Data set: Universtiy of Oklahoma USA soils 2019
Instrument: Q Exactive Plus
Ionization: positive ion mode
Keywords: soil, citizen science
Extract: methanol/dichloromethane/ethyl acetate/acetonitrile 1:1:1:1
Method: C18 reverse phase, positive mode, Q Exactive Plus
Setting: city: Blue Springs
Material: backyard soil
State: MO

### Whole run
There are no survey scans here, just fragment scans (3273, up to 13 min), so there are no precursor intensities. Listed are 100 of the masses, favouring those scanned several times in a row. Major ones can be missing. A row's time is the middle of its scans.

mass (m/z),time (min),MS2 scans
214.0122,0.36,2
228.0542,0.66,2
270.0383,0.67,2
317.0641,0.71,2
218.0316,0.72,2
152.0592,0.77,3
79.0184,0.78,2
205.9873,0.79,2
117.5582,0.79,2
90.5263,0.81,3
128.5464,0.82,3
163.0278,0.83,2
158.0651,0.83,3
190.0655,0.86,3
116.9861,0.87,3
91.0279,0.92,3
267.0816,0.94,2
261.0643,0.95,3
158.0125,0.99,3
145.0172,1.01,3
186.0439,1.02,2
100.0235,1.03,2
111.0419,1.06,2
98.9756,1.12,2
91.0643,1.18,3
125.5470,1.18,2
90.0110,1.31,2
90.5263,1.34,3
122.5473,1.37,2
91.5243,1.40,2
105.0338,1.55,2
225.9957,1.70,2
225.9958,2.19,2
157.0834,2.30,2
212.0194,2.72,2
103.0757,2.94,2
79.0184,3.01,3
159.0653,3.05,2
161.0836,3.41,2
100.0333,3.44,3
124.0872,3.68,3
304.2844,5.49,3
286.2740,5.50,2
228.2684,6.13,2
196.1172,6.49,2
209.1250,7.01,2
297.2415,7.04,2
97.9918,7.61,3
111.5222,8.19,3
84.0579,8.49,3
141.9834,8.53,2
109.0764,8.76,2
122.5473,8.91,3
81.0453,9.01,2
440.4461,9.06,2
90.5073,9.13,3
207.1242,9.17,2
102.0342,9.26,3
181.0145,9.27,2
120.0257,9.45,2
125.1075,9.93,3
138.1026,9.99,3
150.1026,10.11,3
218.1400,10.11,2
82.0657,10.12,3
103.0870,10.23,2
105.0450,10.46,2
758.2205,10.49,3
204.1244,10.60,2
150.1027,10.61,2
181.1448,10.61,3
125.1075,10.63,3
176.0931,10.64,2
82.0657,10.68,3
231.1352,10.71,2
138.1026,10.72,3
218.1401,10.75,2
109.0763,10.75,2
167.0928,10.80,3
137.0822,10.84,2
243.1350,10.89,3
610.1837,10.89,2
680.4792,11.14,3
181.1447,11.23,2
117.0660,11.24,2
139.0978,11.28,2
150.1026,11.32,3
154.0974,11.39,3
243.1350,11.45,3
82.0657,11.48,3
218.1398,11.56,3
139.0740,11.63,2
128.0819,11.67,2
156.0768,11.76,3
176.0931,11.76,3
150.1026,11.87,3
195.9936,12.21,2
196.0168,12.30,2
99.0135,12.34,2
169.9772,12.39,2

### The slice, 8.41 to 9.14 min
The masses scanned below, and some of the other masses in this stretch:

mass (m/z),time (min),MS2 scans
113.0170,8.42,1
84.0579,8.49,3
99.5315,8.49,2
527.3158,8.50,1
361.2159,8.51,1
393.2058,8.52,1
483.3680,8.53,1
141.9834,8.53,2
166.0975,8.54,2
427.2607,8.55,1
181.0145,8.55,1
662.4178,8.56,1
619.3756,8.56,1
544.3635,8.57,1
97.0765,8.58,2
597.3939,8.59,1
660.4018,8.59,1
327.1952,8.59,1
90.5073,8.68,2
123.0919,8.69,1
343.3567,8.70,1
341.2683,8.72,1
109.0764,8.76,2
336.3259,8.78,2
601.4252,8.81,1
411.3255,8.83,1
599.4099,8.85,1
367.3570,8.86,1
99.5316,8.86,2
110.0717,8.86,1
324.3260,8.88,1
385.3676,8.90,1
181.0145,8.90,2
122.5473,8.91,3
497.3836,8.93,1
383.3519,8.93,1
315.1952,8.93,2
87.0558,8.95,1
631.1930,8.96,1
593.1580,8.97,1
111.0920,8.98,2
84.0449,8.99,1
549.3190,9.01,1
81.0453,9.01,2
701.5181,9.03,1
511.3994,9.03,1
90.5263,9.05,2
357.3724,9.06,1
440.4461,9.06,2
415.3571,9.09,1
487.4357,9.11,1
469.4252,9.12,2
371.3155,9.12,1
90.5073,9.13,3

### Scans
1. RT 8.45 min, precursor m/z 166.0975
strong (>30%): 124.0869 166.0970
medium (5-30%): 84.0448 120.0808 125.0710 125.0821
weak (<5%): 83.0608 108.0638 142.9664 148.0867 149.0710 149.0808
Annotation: Likely formula C8H11N3O ([M+H]+, ion C8H12N3O+). Confidence 0.87.
Possible structures for C8H11N3O [M+H]+ (probability):
  N-(2,5-dimethylpyrimidin-4-yl)acetamide, CC(=O)Nc1nc(C)ncc1C (in silico) 9%
  CC(=O)Nc1cnc(C)nc1C (in silico) 4%
  CC(=O)Nc1nc(C)cnc1C (in silico) 4%
  not listed 83%
Peak assignments:
  m/z 166.0970 C8H12N3O+ precursor
  m/z 125.0710 C6H9N2O+ (C2H3N lost)
  m/z 124.0869 C6H10N3+ (C2H2O lost)
  m/z 84.0448 C4H6NO+ (C4H6N2 lost)
  m/z 83.0608 C4H7N2+ (C4H5NO lost)

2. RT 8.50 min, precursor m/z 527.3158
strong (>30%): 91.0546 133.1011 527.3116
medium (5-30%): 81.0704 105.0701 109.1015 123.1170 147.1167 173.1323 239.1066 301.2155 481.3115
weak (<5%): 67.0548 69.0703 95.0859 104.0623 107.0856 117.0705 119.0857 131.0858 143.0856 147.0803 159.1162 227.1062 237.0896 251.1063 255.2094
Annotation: Formula candidates: C35H43O4+ 0.81. Assuming C35H43O4+: peaks explained: 481.3115 C34H41O2+, 301.2155 C20H29O2+, 239.1066 C16H15O2+, 227.1062 C15H15O2+, 173.1323 C13H17+, 147.1167 C11H15+, 133.1011 C10H13+, 131.0858 C10H11+, 123.1170 C9H15+, 109.1015 C8H13+, 105.0701 C8H9+, 91.0546 C7H7+, 81.0704 C6H9+, 69.0703 C5H9+.

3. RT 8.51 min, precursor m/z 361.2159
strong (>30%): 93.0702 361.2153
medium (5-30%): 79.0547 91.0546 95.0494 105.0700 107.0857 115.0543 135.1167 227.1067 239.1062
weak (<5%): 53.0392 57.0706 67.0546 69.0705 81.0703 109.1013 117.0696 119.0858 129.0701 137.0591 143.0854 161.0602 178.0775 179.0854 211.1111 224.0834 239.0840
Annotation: Formula candidates: C25H29O2+ 0.87. Assuming C25H29O2+: peaks explained: 239.1062 C16H15O2+, 227.1067 C15H15O2+, 211.1111 C15H15O+, 179.0854 C14H11+, 161.0602 C10H9O2+, 137.0591 C8H9O2+, 135.1167 C10H15+, 119.0858 C9H11+, 115.0543 C9H7+, 109.1013 C8H13+, 107.0857 C8H11+, 105.0700 C8H9+, 95.0494 C6H7O+, 93.0702 C7H9+, 91.0546 C7H7+, 81.0703 C6H9+, 79.0547 C6H7+, 69.0705 C5H9+, 67.0546 C5H7+. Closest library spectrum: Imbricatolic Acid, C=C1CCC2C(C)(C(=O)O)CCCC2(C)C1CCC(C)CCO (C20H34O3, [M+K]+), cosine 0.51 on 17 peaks; too weak to name it.

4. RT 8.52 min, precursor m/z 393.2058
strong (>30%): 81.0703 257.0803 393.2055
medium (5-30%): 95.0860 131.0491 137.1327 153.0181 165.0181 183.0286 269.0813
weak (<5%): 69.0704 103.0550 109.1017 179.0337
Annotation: Likely formula C25H28O4 ([M+H]+, ion C25H29O4+). Confidence 0.96. Class: Flavonoids.
Possible structures for C25H28O4 [M+H]+ (probability):
  CC(C)=CCCC(C)=CCOc1cc(O)c2c(c1)OC(c1ccccc1)CC2=O 38%
  Linderachalcone, CC1=CC(c2c(O)cc(O)c(C(=O)C=Cc3ccccc3)c2O)C(C(C)C)CC1 4%
  not listed 58%
Peak assignments:
  m/z 393.2055 C25H29O4+ precursor
  m/z 269.0813 C16H13O4+
  m/z 257.0803 C15H13O4+
  m/z 165.0181 C8H5O4+
  m/z 153.0181 C7H5O4+
  m/z 137.1327 C10H17+
  m/z 131.0491 C9H7O+
  m/z 103.0550 C8H7+
  m/z 95.0860 C7H11+
  m/z 81.0703 C6H9+

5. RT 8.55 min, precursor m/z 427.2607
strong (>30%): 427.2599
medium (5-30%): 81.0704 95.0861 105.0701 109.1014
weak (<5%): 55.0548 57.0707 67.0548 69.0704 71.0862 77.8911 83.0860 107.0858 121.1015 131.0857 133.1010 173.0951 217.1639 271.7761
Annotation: By mass alone: 133.1010 C10H13+, 131.0857 C10H11+, 121.1015 C9H13+, 109.1014 C8H13+, 107.0858 C8H11+, 105.0701 C8H9+, 95.0861 C7H11+, 83.0860 C6H11+, 81.0704 C6H9+, 71.0862 C5H11+, 69.0704 C5H9+, 67.0548 C5H7+, 57.0707 C4H9+, 55.0548 C4H7+. Formula candidates: C25H35N2O4+ 0.19. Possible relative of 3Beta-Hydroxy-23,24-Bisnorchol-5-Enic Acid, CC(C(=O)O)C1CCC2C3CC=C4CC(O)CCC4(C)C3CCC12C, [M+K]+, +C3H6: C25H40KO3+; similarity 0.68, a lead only.

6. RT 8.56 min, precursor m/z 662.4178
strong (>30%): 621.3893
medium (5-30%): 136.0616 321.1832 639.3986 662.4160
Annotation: Formula candidates: C37H61NO7P+ 0.43.

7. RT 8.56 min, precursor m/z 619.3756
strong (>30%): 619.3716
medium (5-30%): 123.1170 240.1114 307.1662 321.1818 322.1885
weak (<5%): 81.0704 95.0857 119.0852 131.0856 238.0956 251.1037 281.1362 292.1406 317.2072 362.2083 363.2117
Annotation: By mass alone: 123.1170 C9H15+, 119.0852 C9H11+, 95.0857 C7H11+, 81.0704 C6H9+.

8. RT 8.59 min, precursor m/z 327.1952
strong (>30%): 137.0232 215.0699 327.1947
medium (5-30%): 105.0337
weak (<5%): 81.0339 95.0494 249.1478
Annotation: [M+H]+, C21H26O3, c1ccccc1C(=O)c1ccc(OCCCCCCCC)cc1O, Octabenzone [level 2] Stereochemistry is not determined. Compound class: Benzenoids > Benzene and substituted derivatives.
Peak assignments:
  m/z 327.1947 C21H27O3+ precursor
  m/z 249.1478 C15H21O3+ (C6H6 lost)
  m/z 215.0699 C13H11O3+
  m/z 137.0232 C7H5O3+
  m/z 105.0337 C7H5O+ benzoyl
  m/z 95.0494 C6H7O+
  m/z 81.0339 C5H5O+

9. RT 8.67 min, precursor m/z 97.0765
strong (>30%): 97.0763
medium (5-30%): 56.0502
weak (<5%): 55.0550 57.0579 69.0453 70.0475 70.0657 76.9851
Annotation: The ion is C5H9N2+. Confidence 1.00. Class: Azoles.
Peak assignments:
  m/z 97.0763 C5H9N2+ precursor
  m/z 70.0657 C4H8N+ (HCN lost)
  m/z 69.0453 C3H5N2+ (C2H4 lost)
  m/z 56.0502 C3H6N+ (C2H3N lost)
  m/z 55.0550 C4H7+ (CH2N2 lost)

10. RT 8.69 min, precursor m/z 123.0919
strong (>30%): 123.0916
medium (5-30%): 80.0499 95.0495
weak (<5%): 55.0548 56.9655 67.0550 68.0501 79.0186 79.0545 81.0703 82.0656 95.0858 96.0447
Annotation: The ion is C7H11N2+. Confidence 0.99.
Peak assignments:
  m/z 123.0916 C7H11N2+ precursor
  m/z 82.0656 C5H8N+ (C2H3N lost)
  m/z 81.0703 C6H9+ (CH2N2 lost)
  m/z 80.0499 C5H6N+ (C2H5N lost)
  m/z 79.0545 C6H7+ (CH4N2 lost)
  m/z 68.0501 C4H6N+ (C3H5N lost)
  m/z 67.0550 C5H7+ (C2H4N2 lost)
  m/z 55.0548 C4H7+ (C3H4N2 lost)

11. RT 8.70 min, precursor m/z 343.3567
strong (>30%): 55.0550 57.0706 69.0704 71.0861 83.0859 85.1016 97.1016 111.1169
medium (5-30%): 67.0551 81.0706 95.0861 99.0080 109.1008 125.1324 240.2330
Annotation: Likely formula C22H46O2 ([M+H]+, ion C22H47O2+). Confidence 0.94. Class: Fatty Acyls.
Possible structures for C22H46O2 [M+H]+ (probability):
  1,22-Docosanediol, OCCCCCCCCCCCCCCCCCCCCCCO 6%
  docosane-1,13-diol, CCCCCCCCCC(O)CCCCCCCCCCCCO 5%
  CC(O)CCCCCCCCCCCCCCCCCCCCO (in silico) 3%
  CCCCCCCCCCC(O)CCCCCCCCCCCO (in silico) 3%
  not listed 83%
Peak assignments:
  m/z 125.1324 C9H17+
  m/z 111.1169 C8H15+
  m/z 109.1008 C8H13+
  m/z 97.1016 C7H13+
  m/z 95.0861 C7H11+
  m/z 85.1016 C6H13+
  m/z 83.0859 C6H11+
  m/z 81.0706 C6H9+
  m/z 71.0861 C5H11+
  m/z 69.0704 C5H9+
  m/z 67.0551 C5H7+
  m/z 57.0706 C4H9+
  m/z 55.0550 C4H7+

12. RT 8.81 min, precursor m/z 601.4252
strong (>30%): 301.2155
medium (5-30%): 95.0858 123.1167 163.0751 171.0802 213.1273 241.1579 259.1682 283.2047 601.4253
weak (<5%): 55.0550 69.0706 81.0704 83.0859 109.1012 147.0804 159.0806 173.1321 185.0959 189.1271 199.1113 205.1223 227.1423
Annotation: The ion is C40H57O4+. Confidence 1.00. Class: Prenol lipids.
Peak assignments:
  m/z 601.4253 C40H57O4+ precursor
  m/z 301.2155 C20H29O2+
  m/z 283.2047 C20H27O+
  m/z 241.1579 C17H21O+
  m/z 213.1273 C15H17O+
  m/z 199.1113 C14H15O+
  m/z 185.0959 C13H13O+
  m/z 173.1321 C13H17+
  m/z 171.0802 C12H11O+
  m/z 163.0751 C10H11O2+
  m/z 123.1167 C9H15+
  m/z 95.0858 C7H11+
  m/z 83.0859 C6H11+
  m/z 55.0550 C4H7+

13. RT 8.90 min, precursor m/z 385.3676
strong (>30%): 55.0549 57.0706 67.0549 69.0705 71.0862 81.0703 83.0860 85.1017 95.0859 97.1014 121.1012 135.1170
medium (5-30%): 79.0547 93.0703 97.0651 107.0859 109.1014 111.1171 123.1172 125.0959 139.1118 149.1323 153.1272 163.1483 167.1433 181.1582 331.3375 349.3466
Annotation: Likely formula C24H48O3 ([M+H]+, ion C24H49O3+). Confidence 0.99. Class: Fatty Acyls.
Peak assignments:
  m/z 349.3466 C24H45O+ (2 H2O lost)
  m/z 331.3375 C24H43+ (3 H2O lost)
  m/z 181.1582 C12H21O+
  m/z 167.1433 C11H19O+
  m/z 163.1483 C12H19+
  m/z 153.1272 C10H17O+
  m/z 149.1323 C11H17+
  m/z 139.1118 C9H15O+
  m/z 135.1170 C10H15+
  m/z 125.0959 C8H13O+
  m/z 123.1172 C9H15+
  m/z 121.1012 C9H13+
  m/z 111.1171 C8H15+
  m/z 109.1014 C8H13+
  m/z 107.0859 C8H11+
  m/z 97.1014 C7H13+
  m/z 97.0651 C6H9O+
  m/z 95.0859 C7H11+
  m/z 93.0703 C7H9+
  m/z 85.1017 C6H13+
  m/z 83.0860 C6H11+
  m/z 81.0703 C6H9+
  m/z 79.0547 C6H7+
  m/z 71.0862 C5H11+
  m/z 69.0705 C5H9+
  m/z 67.0549 C5H7+
  m/z 57.0706 C4H9+
  m/z 55.0549 C4H7+

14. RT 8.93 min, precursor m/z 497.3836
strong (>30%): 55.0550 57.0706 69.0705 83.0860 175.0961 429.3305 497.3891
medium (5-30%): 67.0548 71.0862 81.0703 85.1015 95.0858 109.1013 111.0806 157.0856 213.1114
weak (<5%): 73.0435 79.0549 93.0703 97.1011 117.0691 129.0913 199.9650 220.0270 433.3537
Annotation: By mass alone: 109.1013 C8H13+, 97.1011 C7H13+, 95.0858 C7H11+, 93.0703 C7H9+, 85.1015 C6H13+, 83.0860 C6H11+, 81.0703 C6H9+, 71.0862 C5H11+, 69.0705 C5H9+, 67.0548 C5H7+, 57.0706 C4H9+, 55.0550 C4H7+.

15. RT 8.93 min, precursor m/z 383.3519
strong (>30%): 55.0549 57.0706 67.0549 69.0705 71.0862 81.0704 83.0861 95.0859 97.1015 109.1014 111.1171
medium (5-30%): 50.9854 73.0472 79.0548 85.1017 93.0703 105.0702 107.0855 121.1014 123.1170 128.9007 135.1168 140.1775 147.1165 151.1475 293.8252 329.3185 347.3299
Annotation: The ion is C24H47O3+. Confidence 1.00.
Peak assignments:
  m/z 347.3299 C24H43O+ (2 H2O lost)
  m/z 151.1475 C11H19+
  m/z 147.1165 C11H15+
  m/z 135.1168 C10H15+
  m/z 123.1170 C9H15+
  m/z 121.1014 C9H13+
  m/z 111.1171 C8H15+
  m/z 109.1014 C8H13+
  m/z 107.0855 C8H11+
  m/z 105.0702 C8H9+
  m/z 97.1015 C7H13+
  m/z 95.0859 C7H11+
  m/z 93.0703 C7H9+
  m/z 85.1017 C6H13+
  m/z 83.0861 C6H11+
  m/z 81.0704 C6H9+
  m/z 79.0548 C6H7+
  m/z 71.0862 C5H11+
  m/z 69.0705 C5H9+
  m/z 67.0549 C5H7+
  m/z 57.0706 C4H9+
  m/z 55.0549 C4H7+

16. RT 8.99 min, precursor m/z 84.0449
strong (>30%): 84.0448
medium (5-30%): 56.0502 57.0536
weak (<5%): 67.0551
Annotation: Tentative composition C4H6NO+. A better scan would help confirm this. Confidence 0.81.
Peak assignments:
  m/z 84.0448 C4H6NO+ precursor
  m/z 56.0502 C3H6N+ (CO lost)

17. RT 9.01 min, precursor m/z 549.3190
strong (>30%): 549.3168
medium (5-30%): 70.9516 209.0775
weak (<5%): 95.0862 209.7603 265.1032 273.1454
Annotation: Tentative composition C32H46NaO6+. Another ion of the same compound would help confirm this.

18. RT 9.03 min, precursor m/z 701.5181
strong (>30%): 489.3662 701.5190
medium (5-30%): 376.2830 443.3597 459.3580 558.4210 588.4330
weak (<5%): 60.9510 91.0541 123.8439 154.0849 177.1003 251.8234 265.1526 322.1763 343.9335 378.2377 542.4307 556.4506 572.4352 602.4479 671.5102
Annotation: Tentative composition C38H70N4NaO6+. Confidence 0.78.
Peak assignments:
  m/z 701.5190 C38H70N4NaO6+ precursor
  m/z 588.4330 C32H59N3NaO5+

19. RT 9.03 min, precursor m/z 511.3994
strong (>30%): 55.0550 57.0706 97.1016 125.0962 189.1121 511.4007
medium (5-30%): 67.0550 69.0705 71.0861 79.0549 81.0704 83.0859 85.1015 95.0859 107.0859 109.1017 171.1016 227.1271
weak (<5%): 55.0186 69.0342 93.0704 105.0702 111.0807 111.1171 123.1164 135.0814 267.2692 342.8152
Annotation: Tentative composition C30H55O6+. Confidence 0.81. Class: Glycerolipids.
Peak assignments:
  m/z 511.4007 C30H55O6+ precursor
  m/z 267.2692 C18H35O+
  m/z 227.1271 C12H19O4+
  m/z 189.1121 C9H17O4+
  m/z 171.1016 C9H15O3+
  m/z 125.0962 C8H13O+
  m/z 111.1171 C8H15+
  m/z 111.0807 C7H11O+
  m/z 109.1017 C8H13+
  m/z 107.0859 C8H11+
  m/z 105.0702 C8H9+
  m/z 97.1016 C7H13+
  m/z 95.0859 C7H11+
  m/z 93.0704 C7H9+
  m/z 85.1015 C6H13+
  m/z 83.0859 C6H11+
  m/z 81.0704 C6H9+
  m/z 79.0549 C6H7+
  m/z 71.0861 C5H11+
  m/z 69.0705 C5H9+
  m/z 69.0342 C4H5O+
  m/z 67.0550 C5H7+
  m/z 57.0706 C4H9+
  m/z 55.0550 C4H7+
  m/z 55.0186 C3H3O+

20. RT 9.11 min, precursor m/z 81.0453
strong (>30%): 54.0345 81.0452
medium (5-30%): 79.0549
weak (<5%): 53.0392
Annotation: Likely formula C4H4N2 ([M+H]+, ion C4H5N2+). Confidence 0.75.
Possible structures for C4H4N2 [M+H]+ (probability):
  Pyrazine, c1cnccn1 22%
  Pyrimidine, c1cncnc1 16%
  Pyridazine, c1ccnnc1 5%
  not listed 57%
Peak assignments:
  m/z 81.0452 C4H5N2+ precursor
  m/z 54.0345 C3H4N+ (HCN lost)

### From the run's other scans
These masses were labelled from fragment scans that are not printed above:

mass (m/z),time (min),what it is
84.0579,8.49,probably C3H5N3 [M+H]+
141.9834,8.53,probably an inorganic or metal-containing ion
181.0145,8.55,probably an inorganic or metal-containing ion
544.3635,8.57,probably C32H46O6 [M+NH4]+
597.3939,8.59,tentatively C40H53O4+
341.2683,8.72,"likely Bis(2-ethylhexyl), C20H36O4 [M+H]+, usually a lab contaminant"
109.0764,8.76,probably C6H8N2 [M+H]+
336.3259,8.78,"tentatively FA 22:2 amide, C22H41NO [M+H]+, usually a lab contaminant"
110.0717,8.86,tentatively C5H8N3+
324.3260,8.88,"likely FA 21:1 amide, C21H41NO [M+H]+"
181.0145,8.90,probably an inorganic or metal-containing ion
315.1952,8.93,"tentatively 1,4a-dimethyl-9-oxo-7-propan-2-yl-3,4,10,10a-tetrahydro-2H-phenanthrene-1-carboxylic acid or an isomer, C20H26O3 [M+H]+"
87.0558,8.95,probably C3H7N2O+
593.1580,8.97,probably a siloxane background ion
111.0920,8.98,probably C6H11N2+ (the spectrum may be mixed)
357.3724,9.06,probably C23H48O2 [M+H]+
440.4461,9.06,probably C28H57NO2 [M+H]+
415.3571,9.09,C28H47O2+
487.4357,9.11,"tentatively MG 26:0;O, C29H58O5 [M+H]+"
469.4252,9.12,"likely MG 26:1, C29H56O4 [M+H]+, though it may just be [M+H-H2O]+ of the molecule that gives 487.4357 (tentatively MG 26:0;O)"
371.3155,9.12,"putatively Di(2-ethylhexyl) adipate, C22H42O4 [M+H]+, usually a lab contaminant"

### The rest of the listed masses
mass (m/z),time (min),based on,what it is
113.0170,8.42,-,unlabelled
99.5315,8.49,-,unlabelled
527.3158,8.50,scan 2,unlabelled
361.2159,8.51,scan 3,unlabelled
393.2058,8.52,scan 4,probably C25H28O4 [M+H]+
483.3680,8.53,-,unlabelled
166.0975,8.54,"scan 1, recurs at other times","probably C8H11N3O [M+H]+ (perhaps background, or a peak's tail)"
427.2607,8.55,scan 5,unlabelled
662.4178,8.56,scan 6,unlabelled
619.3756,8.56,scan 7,unlabelled
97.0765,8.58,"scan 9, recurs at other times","C5H9N2+ (perhaps background, or a peak's tail)"
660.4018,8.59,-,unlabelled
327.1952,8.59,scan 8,"putatively Octabenzone, C21H26O3 [M+H]+, usually a lab contaminant"
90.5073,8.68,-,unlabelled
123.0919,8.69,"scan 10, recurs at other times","C7H11N2+ (perhaps background, or a peak's tail)"
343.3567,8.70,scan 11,probably C22H46O2 [M+H]+
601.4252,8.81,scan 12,C40H57O4+
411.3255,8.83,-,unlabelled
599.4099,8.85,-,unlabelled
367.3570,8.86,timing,probably [M+H-H2O]+ of the molecule that gives 385.3676 (C24H48O3)
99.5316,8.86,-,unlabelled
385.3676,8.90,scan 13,probably C24H48O3 [M+H]+
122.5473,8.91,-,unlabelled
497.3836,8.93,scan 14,unlabelled
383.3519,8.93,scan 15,C24H47O3+
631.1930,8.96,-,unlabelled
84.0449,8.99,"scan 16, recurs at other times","tentatively C4H6NO+ (perhaps background, or a peak's tail)"
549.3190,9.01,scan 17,tentatively C32H46NaO6+
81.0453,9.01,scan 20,probably C4H4N2 [M+H]+
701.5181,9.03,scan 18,tentatively C38H70N4NaO6+
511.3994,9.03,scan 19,tentatively C30H55O6+
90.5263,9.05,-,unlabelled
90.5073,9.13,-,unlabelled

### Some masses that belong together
- At 8.90 min, 2 masses probably come from one molecule, C24H48O3: 385.3676 [M+H]+ and 367.3570 [M+H-H2O]+.